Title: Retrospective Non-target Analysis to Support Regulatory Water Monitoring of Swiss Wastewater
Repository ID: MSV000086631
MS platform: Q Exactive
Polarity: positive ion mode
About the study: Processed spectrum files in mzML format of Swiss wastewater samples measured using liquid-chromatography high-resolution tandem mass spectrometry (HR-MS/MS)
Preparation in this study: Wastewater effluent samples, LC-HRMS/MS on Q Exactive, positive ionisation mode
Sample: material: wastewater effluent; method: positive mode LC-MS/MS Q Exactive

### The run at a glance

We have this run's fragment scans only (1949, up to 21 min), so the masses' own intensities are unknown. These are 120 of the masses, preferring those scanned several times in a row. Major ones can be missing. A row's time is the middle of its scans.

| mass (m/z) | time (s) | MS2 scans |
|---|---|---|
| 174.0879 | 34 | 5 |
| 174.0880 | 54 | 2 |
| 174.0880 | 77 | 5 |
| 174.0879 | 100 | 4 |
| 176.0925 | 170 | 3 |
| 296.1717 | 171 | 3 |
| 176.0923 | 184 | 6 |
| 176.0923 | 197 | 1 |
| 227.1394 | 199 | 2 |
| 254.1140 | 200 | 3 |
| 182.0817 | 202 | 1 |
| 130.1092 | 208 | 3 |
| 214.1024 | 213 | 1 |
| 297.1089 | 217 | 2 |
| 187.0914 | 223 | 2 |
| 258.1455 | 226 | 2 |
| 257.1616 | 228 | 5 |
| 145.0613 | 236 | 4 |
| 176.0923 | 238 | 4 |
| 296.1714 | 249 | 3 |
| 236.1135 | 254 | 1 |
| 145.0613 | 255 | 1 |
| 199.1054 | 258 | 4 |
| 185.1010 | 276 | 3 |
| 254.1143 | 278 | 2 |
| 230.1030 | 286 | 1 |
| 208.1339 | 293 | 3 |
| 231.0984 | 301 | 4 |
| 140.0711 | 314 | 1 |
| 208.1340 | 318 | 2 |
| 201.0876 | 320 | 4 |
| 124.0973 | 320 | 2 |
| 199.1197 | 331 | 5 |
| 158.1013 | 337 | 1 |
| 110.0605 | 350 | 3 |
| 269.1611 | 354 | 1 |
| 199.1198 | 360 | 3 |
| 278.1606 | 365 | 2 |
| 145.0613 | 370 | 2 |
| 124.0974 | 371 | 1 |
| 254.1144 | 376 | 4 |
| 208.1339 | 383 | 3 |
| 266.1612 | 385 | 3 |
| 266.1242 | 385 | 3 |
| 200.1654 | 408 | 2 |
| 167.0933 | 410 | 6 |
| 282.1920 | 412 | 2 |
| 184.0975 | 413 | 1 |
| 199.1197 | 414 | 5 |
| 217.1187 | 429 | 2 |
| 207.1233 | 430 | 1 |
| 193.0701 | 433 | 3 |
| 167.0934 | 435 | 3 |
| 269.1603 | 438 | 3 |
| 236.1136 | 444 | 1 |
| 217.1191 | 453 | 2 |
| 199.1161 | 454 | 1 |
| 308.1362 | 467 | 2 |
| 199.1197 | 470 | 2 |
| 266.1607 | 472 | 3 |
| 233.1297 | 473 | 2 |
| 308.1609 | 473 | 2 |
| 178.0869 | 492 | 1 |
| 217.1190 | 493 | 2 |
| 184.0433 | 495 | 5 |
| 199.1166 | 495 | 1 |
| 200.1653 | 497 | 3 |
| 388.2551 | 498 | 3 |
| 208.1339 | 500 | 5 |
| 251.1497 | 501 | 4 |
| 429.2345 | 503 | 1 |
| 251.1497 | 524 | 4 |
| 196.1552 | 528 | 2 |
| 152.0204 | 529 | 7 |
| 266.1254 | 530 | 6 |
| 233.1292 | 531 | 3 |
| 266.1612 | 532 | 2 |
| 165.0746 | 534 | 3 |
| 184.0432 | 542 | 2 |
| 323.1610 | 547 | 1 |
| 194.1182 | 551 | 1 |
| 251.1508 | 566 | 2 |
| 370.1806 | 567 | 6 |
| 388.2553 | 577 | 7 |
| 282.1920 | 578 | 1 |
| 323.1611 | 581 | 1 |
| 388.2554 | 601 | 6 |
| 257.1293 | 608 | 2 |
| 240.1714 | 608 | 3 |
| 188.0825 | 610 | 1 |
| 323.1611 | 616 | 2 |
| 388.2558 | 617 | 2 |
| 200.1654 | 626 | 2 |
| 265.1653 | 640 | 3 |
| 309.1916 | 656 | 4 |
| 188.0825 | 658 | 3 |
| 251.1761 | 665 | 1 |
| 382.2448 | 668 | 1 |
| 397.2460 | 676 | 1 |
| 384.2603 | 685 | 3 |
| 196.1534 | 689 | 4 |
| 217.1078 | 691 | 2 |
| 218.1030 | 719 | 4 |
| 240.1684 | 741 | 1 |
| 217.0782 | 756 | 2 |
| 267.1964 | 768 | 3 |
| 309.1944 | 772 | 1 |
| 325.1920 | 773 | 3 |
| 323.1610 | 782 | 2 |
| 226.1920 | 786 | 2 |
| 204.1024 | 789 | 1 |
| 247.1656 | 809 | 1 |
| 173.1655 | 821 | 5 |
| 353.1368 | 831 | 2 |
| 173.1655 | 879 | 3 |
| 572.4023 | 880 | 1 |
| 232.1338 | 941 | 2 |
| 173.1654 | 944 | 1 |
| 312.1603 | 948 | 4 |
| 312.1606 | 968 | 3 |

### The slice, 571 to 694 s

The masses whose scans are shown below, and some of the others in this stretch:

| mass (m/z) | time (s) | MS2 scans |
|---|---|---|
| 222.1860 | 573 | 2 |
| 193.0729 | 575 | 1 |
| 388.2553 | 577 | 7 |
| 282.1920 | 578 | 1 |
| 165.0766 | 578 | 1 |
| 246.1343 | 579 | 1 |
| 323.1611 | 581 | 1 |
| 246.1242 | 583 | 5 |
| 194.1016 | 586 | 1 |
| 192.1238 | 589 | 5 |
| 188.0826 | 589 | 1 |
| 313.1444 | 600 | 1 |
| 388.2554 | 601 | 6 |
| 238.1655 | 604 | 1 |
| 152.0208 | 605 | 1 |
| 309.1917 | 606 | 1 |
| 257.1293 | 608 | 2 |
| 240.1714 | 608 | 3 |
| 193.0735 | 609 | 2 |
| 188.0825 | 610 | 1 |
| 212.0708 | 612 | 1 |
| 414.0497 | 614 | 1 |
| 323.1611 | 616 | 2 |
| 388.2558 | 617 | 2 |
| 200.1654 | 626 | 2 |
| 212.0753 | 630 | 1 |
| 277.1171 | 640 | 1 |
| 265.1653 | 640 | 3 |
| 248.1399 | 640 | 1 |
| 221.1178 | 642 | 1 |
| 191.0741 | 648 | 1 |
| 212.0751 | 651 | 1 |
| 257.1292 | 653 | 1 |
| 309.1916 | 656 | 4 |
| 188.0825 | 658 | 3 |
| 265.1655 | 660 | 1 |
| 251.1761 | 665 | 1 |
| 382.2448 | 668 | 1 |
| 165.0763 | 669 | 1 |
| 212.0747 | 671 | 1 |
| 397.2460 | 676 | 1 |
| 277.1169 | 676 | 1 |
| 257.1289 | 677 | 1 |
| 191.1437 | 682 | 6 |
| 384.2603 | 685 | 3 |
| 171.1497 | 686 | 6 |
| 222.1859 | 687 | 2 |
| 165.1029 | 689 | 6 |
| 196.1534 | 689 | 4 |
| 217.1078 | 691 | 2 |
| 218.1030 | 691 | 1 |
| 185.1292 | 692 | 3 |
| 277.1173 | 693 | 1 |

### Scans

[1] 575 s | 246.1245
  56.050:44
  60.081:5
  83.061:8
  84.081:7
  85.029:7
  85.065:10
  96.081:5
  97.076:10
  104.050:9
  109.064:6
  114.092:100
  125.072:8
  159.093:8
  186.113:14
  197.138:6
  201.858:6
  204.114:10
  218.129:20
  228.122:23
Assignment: [M+H]+ of C13H15N3O2; probably 4-Acetamidoantipyrine, CC(=O)Nc1c(C)n(C)n(-c2ccccc2)c1=O or a near isomer. Class: Azoles.
Fragment ions: 56.050: C3H6N+ | 60.081: C3H10N+ | 83.061: C4H7N2+ | 84.081: C5H10N+ | 85.029: C4H5O2+ | 85.065: C5H9O+ | 96.081: C6H10N+ | 97.076: C5H9N2+ | 104.050: C7H6N+ | 109.064: C7H9O+ | 114.092: C6H12NO+ | 125.072: C6H9N2O+ | 204.114: C11H14N3O+ (loss of C2H2O) | 218.129: C12H16N3O+ (loss of CO)
Chance of each structure for C13H15N3O2 [M+H]+: 4-Acetamidoantipyrine, CC(=O)Nc1c(C)n(C)n(-c2ccccc2)c1=O: 0.34 | not listed: 0.66

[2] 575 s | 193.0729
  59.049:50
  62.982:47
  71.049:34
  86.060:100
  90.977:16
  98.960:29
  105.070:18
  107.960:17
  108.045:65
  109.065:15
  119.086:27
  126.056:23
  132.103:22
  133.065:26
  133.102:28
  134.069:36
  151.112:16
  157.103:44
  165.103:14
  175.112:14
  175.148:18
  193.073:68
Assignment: Small ions: 132.103 C6H14NO2+, 126.056 C6H8NO2+, 119.086 C9H11+, 108.045 C6H6NO+, 86.060 C4H8NO+, 71.049 C4H7O+, 59.049 C3H7O+. Formula candidates: C8H9N4O2+, score 0.15.

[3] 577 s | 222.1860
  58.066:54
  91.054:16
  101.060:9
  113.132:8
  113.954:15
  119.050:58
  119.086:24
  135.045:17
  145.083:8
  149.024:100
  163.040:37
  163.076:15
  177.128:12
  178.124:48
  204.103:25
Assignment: Ion C14H24NO+, likely [M+H]+ of C14H23NO; structure open.
Fragment ions: 58.066: C3H8N+ | 91.054: C7H7+ | 119.050: C8H7O+ | 119.086: C9H11+ | 177.128: C12H17O+ (loss of C2H7N) | 178.124: C11H16NO+ (loss of C3H8)
Chance of each structure for C14H23NO [M+H]+: Tapentadol, CCC(c1cccc(O)c1)C(C)CN(C)C: 0.15 | not listed: 0.85

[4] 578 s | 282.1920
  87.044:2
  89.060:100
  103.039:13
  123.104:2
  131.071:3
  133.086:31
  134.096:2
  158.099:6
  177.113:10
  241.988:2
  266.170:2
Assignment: Likely 18-Crown-6, C1COCCOCCOCCOCCOCCO1 (C12H24O6, [M+NH4]+).
Fragment ions: 89.060: C4H9O2+ | 103.039: C4H7O3+ | 133.086: C6H13O3+ | 177.113: C8H17O4+
Chance of each structure for C12H24O6 [M+NH4]+: 18-Crown-6, C1COCCOCCOCCOCCOCCO1: 0.78 | not listed: 0.22

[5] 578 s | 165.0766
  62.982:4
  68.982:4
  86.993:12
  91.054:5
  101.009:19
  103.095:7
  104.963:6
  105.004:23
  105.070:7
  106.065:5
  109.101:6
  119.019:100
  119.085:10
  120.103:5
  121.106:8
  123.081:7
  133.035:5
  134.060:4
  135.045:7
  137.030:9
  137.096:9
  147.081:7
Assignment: Small ions: 105.070 C8H9+, 91.054 C7H7+.

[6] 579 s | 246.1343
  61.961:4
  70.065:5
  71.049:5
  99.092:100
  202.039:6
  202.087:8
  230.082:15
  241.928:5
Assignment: Small ions: 99.092 C5H11N2+, 71.049 C4H7O+, 70.065 C4H8N+.

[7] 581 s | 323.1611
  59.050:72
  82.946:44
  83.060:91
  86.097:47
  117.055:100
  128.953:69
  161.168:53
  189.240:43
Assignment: Ion formula probably C16H23N2O5+.
Fragment ions: 59.050: C3H7O+ | 83.060: C4H7N2+ | 86.097: C5H12N+ | 117.055: C5H9O3+

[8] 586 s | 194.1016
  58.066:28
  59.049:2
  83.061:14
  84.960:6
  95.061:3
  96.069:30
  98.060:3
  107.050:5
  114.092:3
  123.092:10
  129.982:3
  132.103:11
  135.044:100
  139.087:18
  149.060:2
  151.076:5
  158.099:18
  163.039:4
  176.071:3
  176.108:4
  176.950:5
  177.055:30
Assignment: Small ions: 132.103 C6H14NO2+, 83.061 C4H7N2+, 58.066 C3H8N+.

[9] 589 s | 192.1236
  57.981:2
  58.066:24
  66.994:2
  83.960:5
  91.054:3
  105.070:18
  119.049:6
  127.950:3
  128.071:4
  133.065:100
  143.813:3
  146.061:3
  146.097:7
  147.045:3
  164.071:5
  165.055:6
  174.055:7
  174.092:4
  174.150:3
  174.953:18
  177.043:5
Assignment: Ion formula probably C8H18NO4+. This spectrum alone may not be enough to confirm it.

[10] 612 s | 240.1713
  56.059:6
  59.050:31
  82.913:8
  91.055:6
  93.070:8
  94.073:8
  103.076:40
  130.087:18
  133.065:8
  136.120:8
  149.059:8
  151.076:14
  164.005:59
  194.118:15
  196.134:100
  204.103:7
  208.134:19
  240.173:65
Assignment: Ion formula C12H22N3O2+; adduct and structure open.
Fragment ions: 59.050: C3H7O+ | 91.055: C7H7+ | 93.070: C7H9+ | 103.076: C5H11O2+ | 130.087: C6H12NO2+ | 133.065: C9H9O+ | 151.076: C9H11O2+ (loss of C3H11N3) | 194.118: C11H16NO2+ (loss of CH6N2) | 196.134: C11H18NO2+ (loss of CH4N2) | 240.173: precursor

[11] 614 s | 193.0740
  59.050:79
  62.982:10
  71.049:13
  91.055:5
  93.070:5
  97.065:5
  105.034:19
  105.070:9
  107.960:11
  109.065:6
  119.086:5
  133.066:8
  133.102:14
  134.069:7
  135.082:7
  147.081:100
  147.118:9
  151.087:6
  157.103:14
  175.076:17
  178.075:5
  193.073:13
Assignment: Small ions: 119.086 C9H11+, 71.049 C4H7O+, 59.050 C3H7O+.

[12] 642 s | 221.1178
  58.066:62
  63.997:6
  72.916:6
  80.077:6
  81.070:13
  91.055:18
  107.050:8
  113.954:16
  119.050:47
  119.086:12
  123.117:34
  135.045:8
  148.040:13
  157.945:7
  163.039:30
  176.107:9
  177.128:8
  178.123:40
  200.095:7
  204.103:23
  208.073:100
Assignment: Small ions: 123.117 C9H15+, 119.086 C9H11+, 107.050 C7H7O+, 91.055 C7H7+, 81.070 C6H9+, 58.066 C3H8N+. Often a marker: 91.055 (benzyl or tropylium); isomers are possible.

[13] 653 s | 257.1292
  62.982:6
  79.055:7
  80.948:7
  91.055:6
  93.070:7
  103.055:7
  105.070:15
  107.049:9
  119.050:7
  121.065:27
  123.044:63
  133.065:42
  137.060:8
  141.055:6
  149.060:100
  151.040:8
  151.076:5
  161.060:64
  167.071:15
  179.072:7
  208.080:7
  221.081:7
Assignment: Ion formula C15H17N2O2+; adduct and structure open.
Fragment ions: 79.055: C6H7+ | 91.055: C7H7+ | 93.070: C7H9+ | 103.055: C8H7+ | 105.070: C8H9+ | 107.049: C7H7O+ | 119.050: C8H7O+ | 121.065: C8H9O+ | 123.044: C7H7O2+ | 133.065: C9H9O+ | 137.060: C8H9O2+ | 149.060: C9H9O2+ | 151.076: C9H11O2+ | 161.060: C10H9O2+ (loss of C5H8N2)

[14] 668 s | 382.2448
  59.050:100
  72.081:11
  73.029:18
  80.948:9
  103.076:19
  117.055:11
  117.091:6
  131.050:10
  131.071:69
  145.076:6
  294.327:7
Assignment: Ion C17H36NO8+, likely [M+NH4]+ of C17H32O8; structure open.
Fragment ions: 59.050: C3H7O+ | 73.029: C3H5O2+ | 103.076: C5H11O2+ | 117.055: C5H9O3+ | 117.091: C6H13O2+ | 131.050: C9H7O+ | 131.071: C6H11O3+

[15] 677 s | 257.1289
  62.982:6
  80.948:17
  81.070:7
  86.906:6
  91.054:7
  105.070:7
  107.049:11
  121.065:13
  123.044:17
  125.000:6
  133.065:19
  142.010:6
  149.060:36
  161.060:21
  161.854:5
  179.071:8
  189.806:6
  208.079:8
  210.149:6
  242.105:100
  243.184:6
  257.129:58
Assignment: Ion formula C15H17N2O2+; adduct and structure open.
Fragment ions: 81.070: C6H9+ | 91.054: C7H7+ | 105.070: C8H9+ | 107.049: C7H7O+ | 121.065: C8H9O+ | 123.044: C7H7O2+ | 133.065: C9H9O+ | 149.060: C9H9O2+ | 161.060: C10H9O2+ (loss of C5H8N2) | 242.105: C14H14N2O2+• | 257.129: precursor

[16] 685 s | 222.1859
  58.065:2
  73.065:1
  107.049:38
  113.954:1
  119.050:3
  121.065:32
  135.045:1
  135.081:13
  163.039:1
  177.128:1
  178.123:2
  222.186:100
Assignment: Tapentadol, C14H23NO, [M+H]+, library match (level 2). SMILES CCC(c1cccc(O)c1)C(C)CN(C)C.
Fragment ions: 58.065: C3H8N+ dimethyliminium | 107.049: C7H7O+ | 121.065: C8H9O+ | 135.081: C9H11O+ (*C(CC)c1cccc(O)c1) | 222.186: precursor

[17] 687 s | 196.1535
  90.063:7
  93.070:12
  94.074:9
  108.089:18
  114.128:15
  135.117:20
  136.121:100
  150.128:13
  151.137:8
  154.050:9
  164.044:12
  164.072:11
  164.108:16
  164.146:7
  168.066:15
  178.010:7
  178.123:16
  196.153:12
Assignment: No confident match or formula.

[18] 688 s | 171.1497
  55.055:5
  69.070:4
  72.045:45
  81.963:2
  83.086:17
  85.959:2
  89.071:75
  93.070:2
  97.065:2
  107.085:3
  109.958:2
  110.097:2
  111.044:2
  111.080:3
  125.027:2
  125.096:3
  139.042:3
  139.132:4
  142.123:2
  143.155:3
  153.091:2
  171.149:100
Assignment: [M+H]+ of C9H18N2O; best candidate, uncertain: 3-Cyclohexyl-1,1-dimethylurea, CN(C)C(=O)NC1CCCCC1.
Fragment ions: 55.055: C4H7+ | 69.070: C5H9+ | 72.045: C3H6NO+ (loss of C6H13N) | 83.086: C6H11+ (loss of C3H8N2O) | 89.071: C3H9N2O+ (loss of C6H10) | 111.080: C7H11O+ (loss of C2H8N2) | 171.149: precursor
Chance of each structure for C9H18N2O [M+H]+: 3-Cyclohexyl-1,1-dimethylurea, CN(C)C(=O)NC1CCCCC1: 0.64 | not listed: 0.36

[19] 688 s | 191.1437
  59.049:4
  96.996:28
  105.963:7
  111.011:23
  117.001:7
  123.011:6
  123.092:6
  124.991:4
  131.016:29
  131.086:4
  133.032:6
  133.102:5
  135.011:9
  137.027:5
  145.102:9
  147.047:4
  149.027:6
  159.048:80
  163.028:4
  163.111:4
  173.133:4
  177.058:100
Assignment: Ion formula probably C13H19O+. Much of the strong signal is not assigned to this ion.

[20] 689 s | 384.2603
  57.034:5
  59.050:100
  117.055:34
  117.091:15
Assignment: Ion C17H38NO8+, likely [M+NH4]+ of C17H34O8; structure open.
Fragment ions: 57.034: C3H5O+ | 59.050: C3H7O+ | 117.055: C5H9O3+ | 117.091: C6H13O2+

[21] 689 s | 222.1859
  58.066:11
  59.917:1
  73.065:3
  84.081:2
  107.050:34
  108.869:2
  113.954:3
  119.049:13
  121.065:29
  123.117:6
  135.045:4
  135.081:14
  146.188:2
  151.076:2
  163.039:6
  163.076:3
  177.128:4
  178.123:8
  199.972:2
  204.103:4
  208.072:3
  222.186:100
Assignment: Likely Tapentadol, CCC(c1cccc(O)c1)C(C)CN(C)C (C14H23NO, [M+H]+). Class: Benzene and substituted derivatives.
Fragment ions: 58.066: C3H8N+ dimethyliminium | 73.065: C4H9O+ | 84.081: C5H10N+ | 107.050: C7H7O+ | 119.049: C8H7O+ | 121.065: C8H9O+ | 123.117: C9H15+ (loss of C5H9NO) | 135.081: C9H11O+ (*C(CC)c1cccc(O)c1) | 177.128: C12H17O+ (loss of C2H7N) | 178.123: C11H16NO+ (loss of C3H8) | 222.186: precursor
Chance of each structure for C14H23NO [M+H]+: Tapentadol, CCC(c1cccc(O)c1)C(C)CN(C)C: 0.84 | not listed: 0.16

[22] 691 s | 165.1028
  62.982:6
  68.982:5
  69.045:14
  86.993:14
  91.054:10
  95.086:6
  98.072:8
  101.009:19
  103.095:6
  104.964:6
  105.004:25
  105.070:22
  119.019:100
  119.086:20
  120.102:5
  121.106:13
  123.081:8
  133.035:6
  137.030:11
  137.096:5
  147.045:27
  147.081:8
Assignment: Ion formula C9H13N2O+; adduct and structure open. This scan alone may not settle the call.

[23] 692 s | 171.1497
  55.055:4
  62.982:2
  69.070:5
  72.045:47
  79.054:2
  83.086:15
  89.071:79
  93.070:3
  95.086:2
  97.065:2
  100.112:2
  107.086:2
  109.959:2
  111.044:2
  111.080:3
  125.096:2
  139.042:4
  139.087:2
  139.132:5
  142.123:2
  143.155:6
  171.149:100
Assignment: [M+H]+ of C9H18N2O; best candidate, uncertain: 3-Cyclohexyl-1,1-dimethylurea, CN(C)C(=O)NC1CCCCC1.
Fragment ions: 55.055: C4H7+ | 69.070: C5H9+ | 72.045: C3H6NO+ (loss of C6H13N) | 83.086: C6H11+ (loss of C3H8N2O) | 89.071: C3H9N2O+ (loss of C6H10) | 111.080: C7H11O+ (loss of C2H8N2) | 143.155: C8H19N2+ (loss of CO) | 171.149: precursor
Chance of each structure for C9H18N2O [M+H]+: 3-Cyclohexyl-1,1-dimethylurea, CN(C)C(=O)NC1CCCCC1: 0.64 | not listed: 0.36

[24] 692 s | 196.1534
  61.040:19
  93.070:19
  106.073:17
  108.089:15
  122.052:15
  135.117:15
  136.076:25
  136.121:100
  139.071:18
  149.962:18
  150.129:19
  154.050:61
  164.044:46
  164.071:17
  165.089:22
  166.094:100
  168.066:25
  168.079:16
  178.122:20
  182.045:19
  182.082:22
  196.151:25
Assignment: Unknown.

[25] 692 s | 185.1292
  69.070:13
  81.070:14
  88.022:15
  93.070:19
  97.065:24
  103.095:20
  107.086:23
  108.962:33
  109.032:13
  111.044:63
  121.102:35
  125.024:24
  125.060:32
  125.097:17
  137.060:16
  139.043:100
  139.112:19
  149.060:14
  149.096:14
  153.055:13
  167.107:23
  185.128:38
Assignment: Ion formula probably C9H17N2O2+. This scan alone may not settle the call.

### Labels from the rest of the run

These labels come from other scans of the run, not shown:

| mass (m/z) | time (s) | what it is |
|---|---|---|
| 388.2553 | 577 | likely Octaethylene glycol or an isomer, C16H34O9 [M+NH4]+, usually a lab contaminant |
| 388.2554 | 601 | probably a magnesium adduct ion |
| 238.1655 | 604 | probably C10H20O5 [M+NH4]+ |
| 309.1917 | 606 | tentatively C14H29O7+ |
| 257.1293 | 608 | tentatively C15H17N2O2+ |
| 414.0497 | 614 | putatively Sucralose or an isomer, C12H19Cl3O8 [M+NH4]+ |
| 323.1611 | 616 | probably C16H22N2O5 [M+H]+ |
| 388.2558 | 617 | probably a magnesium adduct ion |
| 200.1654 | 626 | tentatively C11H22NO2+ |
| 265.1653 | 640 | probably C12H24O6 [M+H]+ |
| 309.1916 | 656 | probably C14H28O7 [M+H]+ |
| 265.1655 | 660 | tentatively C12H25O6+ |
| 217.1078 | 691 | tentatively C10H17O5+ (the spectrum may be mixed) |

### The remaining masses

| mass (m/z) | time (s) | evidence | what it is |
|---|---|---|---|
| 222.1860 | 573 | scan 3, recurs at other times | probably C14H23NO [M+H]+ (perhaps background, or a peak's tail) |
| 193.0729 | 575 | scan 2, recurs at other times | not assigned (perhaps background, or a peak's tail) |
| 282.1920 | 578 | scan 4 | likely 18-Crown-6, C12H24O6 [M+NH4]+, usually a lab contaminant |
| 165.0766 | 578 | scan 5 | not assigned |
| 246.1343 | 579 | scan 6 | not assigned |
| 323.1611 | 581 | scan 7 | tentatively C16H23N2O5+ |
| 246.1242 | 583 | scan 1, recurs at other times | likely 4-Acetamidoantipyrine or an isomer, C13H15N3O2 [M+H]+ (perhaps background, or a peak's tail) |
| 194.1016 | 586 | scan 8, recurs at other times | not assigned (perhaps background, or a peak's tail) |
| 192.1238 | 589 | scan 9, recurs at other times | tentatively C8H18NO4+ (perhaps background, or a peak's tail) |
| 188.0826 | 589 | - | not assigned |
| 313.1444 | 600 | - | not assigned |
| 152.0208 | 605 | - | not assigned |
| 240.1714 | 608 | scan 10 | C12H22N3O2+ |
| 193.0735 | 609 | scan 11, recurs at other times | not assigned (perhaps background, or a peak's tail) |
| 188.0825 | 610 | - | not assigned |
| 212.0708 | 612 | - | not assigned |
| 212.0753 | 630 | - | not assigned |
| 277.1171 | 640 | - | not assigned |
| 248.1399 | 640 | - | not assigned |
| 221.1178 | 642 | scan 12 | not assigned |
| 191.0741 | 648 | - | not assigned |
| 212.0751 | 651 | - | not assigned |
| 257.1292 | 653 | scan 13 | C15H17N2O2+ |
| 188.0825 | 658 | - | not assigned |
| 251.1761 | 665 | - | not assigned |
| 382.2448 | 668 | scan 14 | probably C17H32O8 [M+NH4]+ |
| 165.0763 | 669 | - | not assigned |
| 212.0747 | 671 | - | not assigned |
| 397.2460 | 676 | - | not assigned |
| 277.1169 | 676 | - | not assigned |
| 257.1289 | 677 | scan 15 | C15H17N2O2+ |
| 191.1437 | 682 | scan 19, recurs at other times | tentatively C13H19O+ (the spectrum may be mixed) (perhaps background, or a peak's tail) |
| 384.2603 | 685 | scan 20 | probably C17H34O8 [M+NH4]+ |
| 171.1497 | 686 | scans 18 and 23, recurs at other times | tentatively 3-Cyclohexyl-1,1-dimethylurea, C9H18N2O [M+H]+ (perhaps background, or a peak's tail) |
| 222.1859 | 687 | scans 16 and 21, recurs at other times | putatively Tapentadol, C14H23NO [M+H]+ (perhaps background, or a peak's tail) |
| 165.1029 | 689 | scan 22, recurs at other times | probably C9H13N2O+ (perhaps background, or a peak's tail) |
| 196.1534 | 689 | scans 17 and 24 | not assigned |
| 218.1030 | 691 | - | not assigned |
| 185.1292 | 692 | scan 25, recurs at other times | tentatively C9H17N2O2+ (perhaps background, or a peak's tail) |
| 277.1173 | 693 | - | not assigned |